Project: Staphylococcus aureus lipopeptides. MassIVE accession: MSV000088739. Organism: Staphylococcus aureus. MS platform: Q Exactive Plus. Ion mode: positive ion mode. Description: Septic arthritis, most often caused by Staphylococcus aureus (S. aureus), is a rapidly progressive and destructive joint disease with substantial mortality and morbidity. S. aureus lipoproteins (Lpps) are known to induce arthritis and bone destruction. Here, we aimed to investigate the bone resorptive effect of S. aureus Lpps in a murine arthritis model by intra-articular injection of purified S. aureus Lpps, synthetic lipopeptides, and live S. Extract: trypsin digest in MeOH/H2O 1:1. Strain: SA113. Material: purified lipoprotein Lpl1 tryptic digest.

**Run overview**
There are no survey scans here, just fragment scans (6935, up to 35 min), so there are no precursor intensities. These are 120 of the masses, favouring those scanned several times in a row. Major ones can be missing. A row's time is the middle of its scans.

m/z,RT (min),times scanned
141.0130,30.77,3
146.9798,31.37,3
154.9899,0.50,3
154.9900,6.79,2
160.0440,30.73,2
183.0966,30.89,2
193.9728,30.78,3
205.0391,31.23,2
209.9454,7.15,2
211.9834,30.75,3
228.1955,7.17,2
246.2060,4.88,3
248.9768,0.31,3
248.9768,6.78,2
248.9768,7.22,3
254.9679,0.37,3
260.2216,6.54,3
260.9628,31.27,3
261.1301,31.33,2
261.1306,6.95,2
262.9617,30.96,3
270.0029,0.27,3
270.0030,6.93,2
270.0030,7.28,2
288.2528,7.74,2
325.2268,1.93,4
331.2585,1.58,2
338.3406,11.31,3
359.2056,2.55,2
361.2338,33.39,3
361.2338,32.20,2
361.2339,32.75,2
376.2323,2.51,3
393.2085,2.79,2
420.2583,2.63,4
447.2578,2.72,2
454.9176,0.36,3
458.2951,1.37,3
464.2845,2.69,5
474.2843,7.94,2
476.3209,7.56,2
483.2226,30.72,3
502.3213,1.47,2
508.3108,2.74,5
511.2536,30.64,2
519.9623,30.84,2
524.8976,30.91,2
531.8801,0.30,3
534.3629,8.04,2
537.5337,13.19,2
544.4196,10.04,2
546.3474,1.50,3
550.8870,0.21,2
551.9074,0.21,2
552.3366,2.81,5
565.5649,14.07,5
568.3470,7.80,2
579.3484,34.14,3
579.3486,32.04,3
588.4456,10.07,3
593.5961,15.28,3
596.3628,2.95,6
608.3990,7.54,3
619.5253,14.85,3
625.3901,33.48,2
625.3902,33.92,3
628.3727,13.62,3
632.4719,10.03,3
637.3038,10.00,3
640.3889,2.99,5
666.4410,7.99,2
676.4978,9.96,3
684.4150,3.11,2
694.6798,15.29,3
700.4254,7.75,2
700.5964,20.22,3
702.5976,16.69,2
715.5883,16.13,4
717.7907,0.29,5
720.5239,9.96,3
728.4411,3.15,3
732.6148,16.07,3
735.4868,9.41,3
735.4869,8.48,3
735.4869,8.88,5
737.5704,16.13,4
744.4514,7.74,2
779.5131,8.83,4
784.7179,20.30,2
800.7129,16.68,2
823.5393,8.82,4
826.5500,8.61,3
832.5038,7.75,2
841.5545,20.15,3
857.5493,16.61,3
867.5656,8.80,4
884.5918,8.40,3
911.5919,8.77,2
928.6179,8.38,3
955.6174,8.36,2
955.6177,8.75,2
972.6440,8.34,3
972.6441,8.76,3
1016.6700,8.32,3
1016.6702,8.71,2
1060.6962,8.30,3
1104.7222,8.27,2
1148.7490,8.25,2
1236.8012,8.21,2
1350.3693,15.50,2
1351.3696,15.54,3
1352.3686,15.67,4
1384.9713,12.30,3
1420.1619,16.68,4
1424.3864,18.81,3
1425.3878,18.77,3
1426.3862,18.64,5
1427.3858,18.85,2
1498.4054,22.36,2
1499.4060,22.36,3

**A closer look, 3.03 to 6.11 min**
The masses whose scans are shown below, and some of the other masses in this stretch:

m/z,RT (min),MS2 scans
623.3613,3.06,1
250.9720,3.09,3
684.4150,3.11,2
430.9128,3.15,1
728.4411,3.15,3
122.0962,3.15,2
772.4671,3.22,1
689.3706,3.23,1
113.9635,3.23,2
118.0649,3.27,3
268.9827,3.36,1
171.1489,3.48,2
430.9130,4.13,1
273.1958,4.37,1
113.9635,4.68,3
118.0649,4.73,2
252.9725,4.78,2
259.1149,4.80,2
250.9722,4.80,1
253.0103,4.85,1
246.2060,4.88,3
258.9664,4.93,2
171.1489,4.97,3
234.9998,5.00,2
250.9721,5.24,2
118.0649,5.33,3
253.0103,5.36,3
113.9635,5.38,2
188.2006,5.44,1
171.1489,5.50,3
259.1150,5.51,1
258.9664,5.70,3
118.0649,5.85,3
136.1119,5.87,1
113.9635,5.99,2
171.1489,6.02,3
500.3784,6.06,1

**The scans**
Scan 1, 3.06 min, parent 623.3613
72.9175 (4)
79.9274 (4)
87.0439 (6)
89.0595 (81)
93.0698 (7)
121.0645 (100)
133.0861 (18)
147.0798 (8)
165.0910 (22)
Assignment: [M+H]+ of C30H54O13, probably OCCOCCOCCOCCOCCOCCOCCOCCOCCOCCOCCOCCOc1ccccc1.
Peak formulas, by exact mass:
- 87.0439: C4H7O2+
- 89.0595: C4H9O2+
- 93.0698: C7H9+
- 121.0645: C8H9O+
- 133.0861: C6H13O3+
- 147.0798: C10H11O+
- 165.0910: C10H13O2+
Ranked candidates for C30H54O13 [M+H]+:
- OCCOCCOCCOCCOCCOCCOCCOCCOCCOCCOCCOCCOc1ccccc1: 72%
- something else: 28%

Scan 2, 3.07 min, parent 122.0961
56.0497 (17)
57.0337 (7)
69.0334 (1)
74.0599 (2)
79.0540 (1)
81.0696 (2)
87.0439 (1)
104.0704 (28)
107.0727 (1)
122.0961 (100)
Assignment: Ion formula C8H12N+; adduct and structure open.

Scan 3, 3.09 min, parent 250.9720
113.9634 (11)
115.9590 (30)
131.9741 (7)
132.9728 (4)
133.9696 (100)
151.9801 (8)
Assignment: Likely inorganic or metal-containing ion.

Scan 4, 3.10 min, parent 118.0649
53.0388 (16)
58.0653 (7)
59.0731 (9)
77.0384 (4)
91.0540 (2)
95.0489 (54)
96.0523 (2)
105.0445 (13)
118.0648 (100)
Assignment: Tentative composition C8H8N+.

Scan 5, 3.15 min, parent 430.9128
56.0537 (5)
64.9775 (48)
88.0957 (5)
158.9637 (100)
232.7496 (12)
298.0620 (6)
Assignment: Likely salt cluster ion.

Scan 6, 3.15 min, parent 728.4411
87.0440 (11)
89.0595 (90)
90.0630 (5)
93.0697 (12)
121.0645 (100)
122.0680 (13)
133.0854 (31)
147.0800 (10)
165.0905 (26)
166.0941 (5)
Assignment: Tentatively OCCOCCOCCOCCOCCOCCOCCOCCOCCOCCOCCOCCOCCOCCOc1ccccc1 (C34H62O15, [M+NH4]+).
Peak formulas, by exact mass:
- 87.0440: C4H7O2+
- 89.0595: C4H9O2+
- 93.0697: C7H9+
- 121.0645: C8H9O+
- 133.0854: C6H13O3+
- 147.0800: C10H11O+
- 165.0905: C10H13O2+
Ranked candidates for C34H62O15 [M+NH4]+:
- OCCOCCOCCOCCOCCOCCOCCOCCOCCOCCOCCOCCOCCOCCOc1ccccc1: 63%
- something else: 37%

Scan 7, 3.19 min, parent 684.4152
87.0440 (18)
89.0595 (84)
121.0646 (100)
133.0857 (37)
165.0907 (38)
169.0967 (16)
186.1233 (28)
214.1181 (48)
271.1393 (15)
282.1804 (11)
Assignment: Tentatively OCCOCCOCCOCCOCCOCCOCCOCCOCCOCCOCCOCCOCCOc1ccccc1 (C32H58O14, [M+NH4]+).
Peak formulas, by exact mass:
- 87.0440: C4H7O2+
- 89.0595: C4H9O2+
- 121.0646: C8H9O+
- 133.0857: C6H13O3+
- 165.0907: C10H13O2+
Ranked candidates for C32H58O14 [M+NH4]+:
- OCCOCCOCCOCCOCCOCCOCCOCCOCCOCCOCCOCCOCCOc1ccccc1: 56%
- something else: 44%

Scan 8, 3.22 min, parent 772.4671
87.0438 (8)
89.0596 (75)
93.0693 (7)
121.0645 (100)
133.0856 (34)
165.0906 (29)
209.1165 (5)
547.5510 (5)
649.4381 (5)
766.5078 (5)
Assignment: [M+NH4]+ of C36H66O16, probably OCCOCCOCCOCCOCCOCCOCCOCCOCCOCCOCCOCCOCCOCCOCCOc1ccccc1. Likely class: Phenol ethers.
Peak formulas, by exact mass:
- 87.0438: C4H7O2+
- 89.0596: C4H9O2+
- 93.0693: C7H9+
- 121.0645: C8H9O+
- 133.0856: C6H13O3+
- 165.0906: C10H13O2+
- 209.1165: C12H17O3+
Ranked candidates for C36H66O16 [M+NH4]+:
- OCCOCCOCCOCCOCCOCCOCCOCCOCCOCCOCCOCCOCCOCCOCCOc1ccccc1: 71%
- something else: 29%

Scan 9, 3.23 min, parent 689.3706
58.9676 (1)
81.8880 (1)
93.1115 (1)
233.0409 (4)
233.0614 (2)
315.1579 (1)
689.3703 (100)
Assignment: Tentatively OCCOCCOCCOCCOCCOCCOCCOCCOCCOCCOCCOCCOCCOc1ccccc1 (C32H58O14, [M+Na]+). Another ion of the same compound would help confirm this.
Peak formulas, by exact mass:
- 233.0614: C7H14NaO7+
- 315.1579: C19H23O4+
- 689.3703: C32H58NaO14+ (precursor)

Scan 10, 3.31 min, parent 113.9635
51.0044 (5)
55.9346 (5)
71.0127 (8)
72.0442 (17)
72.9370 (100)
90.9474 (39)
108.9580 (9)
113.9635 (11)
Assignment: Likely inorganic or metal-containing ion.

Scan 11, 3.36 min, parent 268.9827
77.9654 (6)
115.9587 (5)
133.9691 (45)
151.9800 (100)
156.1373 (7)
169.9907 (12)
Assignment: Likely inorganic or metal-containing ion.

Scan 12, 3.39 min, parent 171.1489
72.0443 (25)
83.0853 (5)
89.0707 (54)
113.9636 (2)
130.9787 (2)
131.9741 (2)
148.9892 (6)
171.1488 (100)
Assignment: Ion C9H19N2O+, likely [M+H]+ of C9H18N2O; structure open.
Peak formulas, by exact mass:
- 72.0443: C3H6NO+
- 83.0853: C6H11+
- 89.0707: C3H9N2O+
- 171.1488: C9H19N2O+ (precursor)
Ranked candidates for C9H18N2O [M+H]+:
- 3-Cyclohexyl-1,1-dimethylurea, CN(C)C(=O)NC1CCCCC1: 16%
- something else: 84%

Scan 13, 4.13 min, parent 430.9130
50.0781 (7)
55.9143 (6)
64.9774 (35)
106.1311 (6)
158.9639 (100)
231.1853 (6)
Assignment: Likely salt cluster ion.

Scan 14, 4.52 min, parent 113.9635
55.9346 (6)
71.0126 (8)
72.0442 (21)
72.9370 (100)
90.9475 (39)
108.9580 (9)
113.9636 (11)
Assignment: Likely inorganic or metal-containing ion.

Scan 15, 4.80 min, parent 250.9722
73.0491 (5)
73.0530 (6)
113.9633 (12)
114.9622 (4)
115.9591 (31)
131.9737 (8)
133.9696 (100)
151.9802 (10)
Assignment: Likely inorganic or metal-containing ion.

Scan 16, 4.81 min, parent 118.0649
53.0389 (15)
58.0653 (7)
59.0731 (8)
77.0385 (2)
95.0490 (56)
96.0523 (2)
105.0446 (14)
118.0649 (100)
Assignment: Tentative composition C8H8N+.

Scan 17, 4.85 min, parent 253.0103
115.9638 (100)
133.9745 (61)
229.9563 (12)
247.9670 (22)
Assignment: Likely inorganic or metal-containing ion.

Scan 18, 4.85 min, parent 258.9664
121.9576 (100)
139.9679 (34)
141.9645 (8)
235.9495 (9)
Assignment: Likely inorganic or metal-containing ion.

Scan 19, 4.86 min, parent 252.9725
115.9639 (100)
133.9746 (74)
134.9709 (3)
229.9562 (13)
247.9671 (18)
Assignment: Likely inorganic or metal-containing ion.

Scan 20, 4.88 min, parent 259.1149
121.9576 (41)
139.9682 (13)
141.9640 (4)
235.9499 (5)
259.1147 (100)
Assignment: Likely inorganic or metal-containing ion.

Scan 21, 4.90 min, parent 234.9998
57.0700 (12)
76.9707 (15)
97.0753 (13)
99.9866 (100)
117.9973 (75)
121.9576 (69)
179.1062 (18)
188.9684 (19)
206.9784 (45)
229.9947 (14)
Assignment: Likely inorganic or metal-containing ion.

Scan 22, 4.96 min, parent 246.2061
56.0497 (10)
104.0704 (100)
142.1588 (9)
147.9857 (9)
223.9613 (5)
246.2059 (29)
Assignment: Tentative formulas, best first: C13H28NO3+ 0.58. Top candidate: [M+H]+ of C13H27NO3. Under C13H28NO3+: assigned product ions: 142.1588 C9H20N+, 104.0704 C4H10NO2+, 56.0497 C3H6N+.

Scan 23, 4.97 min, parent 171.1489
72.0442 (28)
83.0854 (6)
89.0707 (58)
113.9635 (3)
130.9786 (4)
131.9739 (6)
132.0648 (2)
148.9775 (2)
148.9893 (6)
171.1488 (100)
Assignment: Tentative composition C9H19N2O+. The call may need more than this one scan.
Peak formulas, by exact mass:
- 72.0442: C3H6NO+
- 83.0854: C6H11+
- 89.0707: C3H9N2O+
- 171.1488: C9H19N2O+ (precursor)
Ranked candidates for C9H18N2O [M+H]+:
- 3-Cyclohexyl-1,1-dimethylurea, CN(C)C(=O)NC1CCCCC1: 17%
- something else: 83%

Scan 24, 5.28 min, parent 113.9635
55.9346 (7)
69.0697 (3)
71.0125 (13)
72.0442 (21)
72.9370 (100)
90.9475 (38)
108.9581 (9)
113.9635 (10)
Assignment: Likely inorganic or metal-containing ion.

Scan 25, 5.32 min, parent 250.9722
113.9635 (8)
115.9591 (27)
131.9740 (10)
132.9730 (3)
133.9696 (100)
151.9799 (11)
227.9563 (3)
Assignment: Likely inorganic or metal-containing ion.

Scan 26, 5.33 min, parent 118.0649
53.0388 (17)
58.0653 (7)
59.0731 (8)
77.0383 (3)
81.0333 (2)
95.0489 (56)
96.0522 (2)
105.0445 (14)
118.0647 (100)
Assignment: Tentative composition C8H8N+.

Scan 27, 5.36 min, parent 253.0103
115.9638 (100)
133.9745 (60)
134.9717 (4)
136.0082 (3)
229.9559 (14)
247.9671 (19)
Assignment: Likely inorganic or metal-containing ion.

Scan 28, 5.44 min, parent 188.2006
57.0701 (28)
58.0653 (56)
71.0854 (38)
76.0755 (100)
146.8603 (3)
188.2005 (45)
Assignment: Ion C11H26NO+, likely [M+H]+ of C11H25NO; structure open.
Peak formulas, by exact mass:
- 57.0701: C4H9+
- 58.0653: C3H8N+
- 71.0854: C5H11+
- 76.0755: C3H10NO+
- 188.2005: C11H26NO+ (precursor)

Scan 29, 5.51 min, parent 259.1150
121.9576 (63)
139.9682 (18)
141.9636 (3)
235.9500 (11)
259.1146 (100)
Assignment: Likely inorganic or metal-containing ion.

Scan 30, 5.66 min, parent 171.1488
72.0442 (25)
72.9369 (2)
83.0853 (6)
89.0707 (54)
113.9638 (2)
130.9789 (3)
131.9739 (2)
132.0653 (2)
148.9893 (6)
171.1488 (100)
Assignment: Ion C9H19N2O+, likely [M+H]+ of C9H18N2O; structure open.
Peak formulas, by exact mass:
- 72.0442: C3H6NO+
- 83.0853: C6H11+
- 89.0707: C3H9N2O+
- 171.1488: C9H19N2O+ (precursor)
Ranked candidates for C9H18N2O [M+H]+:
- 3-Cyclohexyl-1,1-dimethylurea, CN(C)C(=O)NC1CCCCC1: 16%
- something else: 84%

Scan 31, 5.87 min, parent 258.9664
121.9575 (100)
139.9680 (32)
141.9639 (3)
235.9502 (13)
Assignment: Likely inorganic or metal-containing ion.

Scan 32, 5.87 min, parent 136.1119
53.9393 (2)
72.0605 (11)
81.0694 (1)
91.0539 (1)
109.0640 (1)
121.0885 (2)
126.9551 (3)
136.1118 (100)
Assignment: Tentative composition C9H14N+.

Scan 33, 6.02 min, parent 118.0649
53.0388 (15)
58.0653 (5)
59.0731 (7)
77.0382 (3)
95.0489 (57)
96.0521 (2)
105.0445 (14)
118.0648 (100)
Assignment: Tentative composition C8H8N+.

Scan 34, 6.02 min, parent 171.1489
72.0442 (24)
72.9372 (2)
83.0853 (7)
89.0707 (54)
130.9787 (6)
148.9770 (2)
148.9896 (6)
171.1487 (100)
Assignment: Ion C9H19N2O+, likely [M+H]+ of C9H18N2O; structure open.
Peak formulas, by exact mass:
- 72.0442: C3H6NO+
- 83.0853: C6H11+
- 89.0707: C3H9N2O+
- 171.1487: C9H19N2O+ (precursor)
Ranked candidates for C9H18N2O [M+H]+:
- 3-Cyclohexyl-1,1-dimethylurea, CN(C)C(=O)NC1CCCCC1: 16%
- something else: 84%

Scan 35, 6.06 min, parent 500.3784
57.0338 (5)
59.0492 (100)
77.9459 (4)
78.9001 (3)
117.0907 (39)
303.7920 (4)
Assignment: [M+NH4]+ of C24H50O9, probably PPG (8), CC(O)COC(C)COC(C)COC(C)COC(C)COC(C)COC(C)COC(C)CO. Likely class: Organooxygen compounds.
Peak formulas, by exact mass:
- 57.0338: C3H5O+
- 59.0492: C3H7O+
- 117.0907: C6H13O2+
Ranked candidates for C24H50O9 [M+NH4]+:
- PPG (8), CC(O)COC(C)COC(C)COC(C)COC(C)COC(C)COC(C)COC(C)CO: 71%
- CC(O)COC(C)COC(C)COC(C)COCC(C)OCC(C)OCC(C)OCC(C)O: 6%
- something else: 23%

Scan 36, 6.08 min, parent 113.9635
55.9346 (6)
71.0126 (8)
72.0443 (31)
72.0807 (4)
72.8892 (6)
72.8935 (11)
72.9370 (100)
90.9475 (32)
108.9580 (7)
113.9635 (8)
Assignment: Likely inorganic or metal-containing ion.

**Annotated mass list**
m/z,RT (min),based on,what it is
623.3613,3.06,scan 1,"likely OCCOCCOCCOCCOCCOCCOCCOCCOCCOCCOCCOCCOc1ccccc1, C30H54O13 [M+H]+, usually a lab contaminant"
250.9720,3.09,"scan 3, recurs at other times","probably an inorganic or metal-containing ion (perhaps background, or a peak's tail)"
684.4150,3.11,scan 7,"tentatively OCCOCCOCCOCCOCCOCCOCCOCCOCCOCCOCCOCCOCCOc1ccccc1, C32H58O14 [M+NH4]+, usually a lab contaminant"
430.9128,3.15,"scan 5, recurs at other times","probably a salt cluster ion (perhaps background, or a peak's tail)"
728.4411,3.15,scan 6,"tentatively OCCOCCOCCOCCOCCOCCOCCOCCOCCOCCOCCOCCOCCOCCOc1ccccc1, C34H62O15 [M+NH4]+, usually a lab contaminant"
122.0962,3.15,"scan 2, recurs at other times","probably C8H12N+ (perhaps background, or a peak's tail)"
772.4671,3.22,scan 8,"likely OCCOCCOCCOCCOCCOCCOCCOCCOCCOCCOCCOCCOCCOCCOCCOc1ccccc1, C36H66O16 [M+NH4]+, usually a lab contaminant"
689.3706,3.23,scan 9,"tentatively OCCOCCOCCOCCOCCOCCOCCOCCOCCOCCOCCOCCOCCOc1ccccc1, C32H58O14 [M+Na]+, usually a lab contaminant"
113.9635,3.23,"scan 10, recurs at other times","probably an inorganic or metal-containing ion (perhaps background, or a peak's tail)"
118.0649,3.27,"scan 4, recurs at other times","tentatively C8H8N+ (perhaps background, or a peak's tail)"
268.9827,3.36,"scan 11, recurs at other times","probably an inorganic or metal-containing ion (perhaps background, or a peak's tail)"
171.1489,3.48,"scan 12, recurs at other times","probably C9H18N2O [M+H]+ (perhaps background, or a peak's tail)"
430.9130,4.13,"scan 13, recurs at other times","probably a salt cluster ion (perhaps background, or a peak's tail)"
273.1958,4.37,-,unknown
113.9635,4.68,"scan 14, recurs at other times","probably an inorganic or metal-containing ion (perhaps background, or a peak's tail)"
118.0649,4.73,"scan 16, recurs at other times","tentatively C8H8N+ (perhaps background, or a peak's tail)"
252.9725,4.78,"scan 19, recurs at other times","probably an inorganic or metal-containing ion (perhaps background, or a peak's tail)"
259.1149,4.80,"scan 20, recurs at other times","probably an inorganic or metal-containing ion (perhaps background, or a peak's tail)"
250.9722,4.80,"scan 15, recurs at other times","probably an inorganic or metal-containing ion (perhaps background, or a peak's tail)"
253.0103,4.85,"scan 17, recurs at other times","probably an inorganic or metal-containing ion (perhaps background, or a peak's tail)"
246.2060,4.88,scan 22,unknown
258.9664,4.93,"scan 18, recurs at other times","probably an inorganic or metal-containing ion (perhaps background, or a peak's tail)"
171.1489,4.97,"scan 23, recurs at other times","tentatively C9H19N2O+ (perhaps background, or a peak's tail)"
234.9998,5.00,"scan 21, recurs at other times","probably an inorganic or metal-containing ion (perhaps background, or a peak's tail)"
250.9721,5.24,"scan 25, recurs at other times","probably an inorganic or metal-containing ion (perhaps background, or a peak's tail)"
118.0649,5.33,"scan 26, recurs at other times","tentatively C8H8N+ (perhaps background, or a peak's tail)"
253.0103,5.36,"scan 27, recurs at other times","probably an inorganic or metal-containing ion (perhaps background, or a peak's tail)"
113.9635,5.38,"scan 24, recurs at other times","probably an inorganic or metal-containing ion (perhaps background, or a peak's tail)"
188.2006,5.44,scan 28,probably C11H25NO [M+H]+
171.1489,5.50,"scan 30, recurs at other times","probably C9H18N2O [M+H]+ (perhaps background, or a peak's tail)"
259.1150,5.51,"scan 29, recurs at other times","probably an inorganic or metal-containing ion (perhaps background, or a peak's tail)"
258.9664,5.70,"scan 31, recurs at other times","probably an inorganic or metal-containing ion (perhaps background, or a peak's tail)"
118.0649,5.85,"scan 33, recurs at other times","tentatively C8H8N+ (perhaps background, or a peak's tail)"
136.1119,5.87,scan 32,tentatively C9H14N+
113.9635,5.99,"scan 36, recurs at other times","probably an inorganic or metal-containing ion (perhaps background, or a peak's tail)"
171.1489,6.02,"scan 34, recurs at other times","probably C9H18N2O [M+H]+ (perhaps background, or a peak's tail)"
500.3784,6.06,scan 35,"likely PPG (8), C24H50O9 [M+NH4]+, usually a lab contaminant"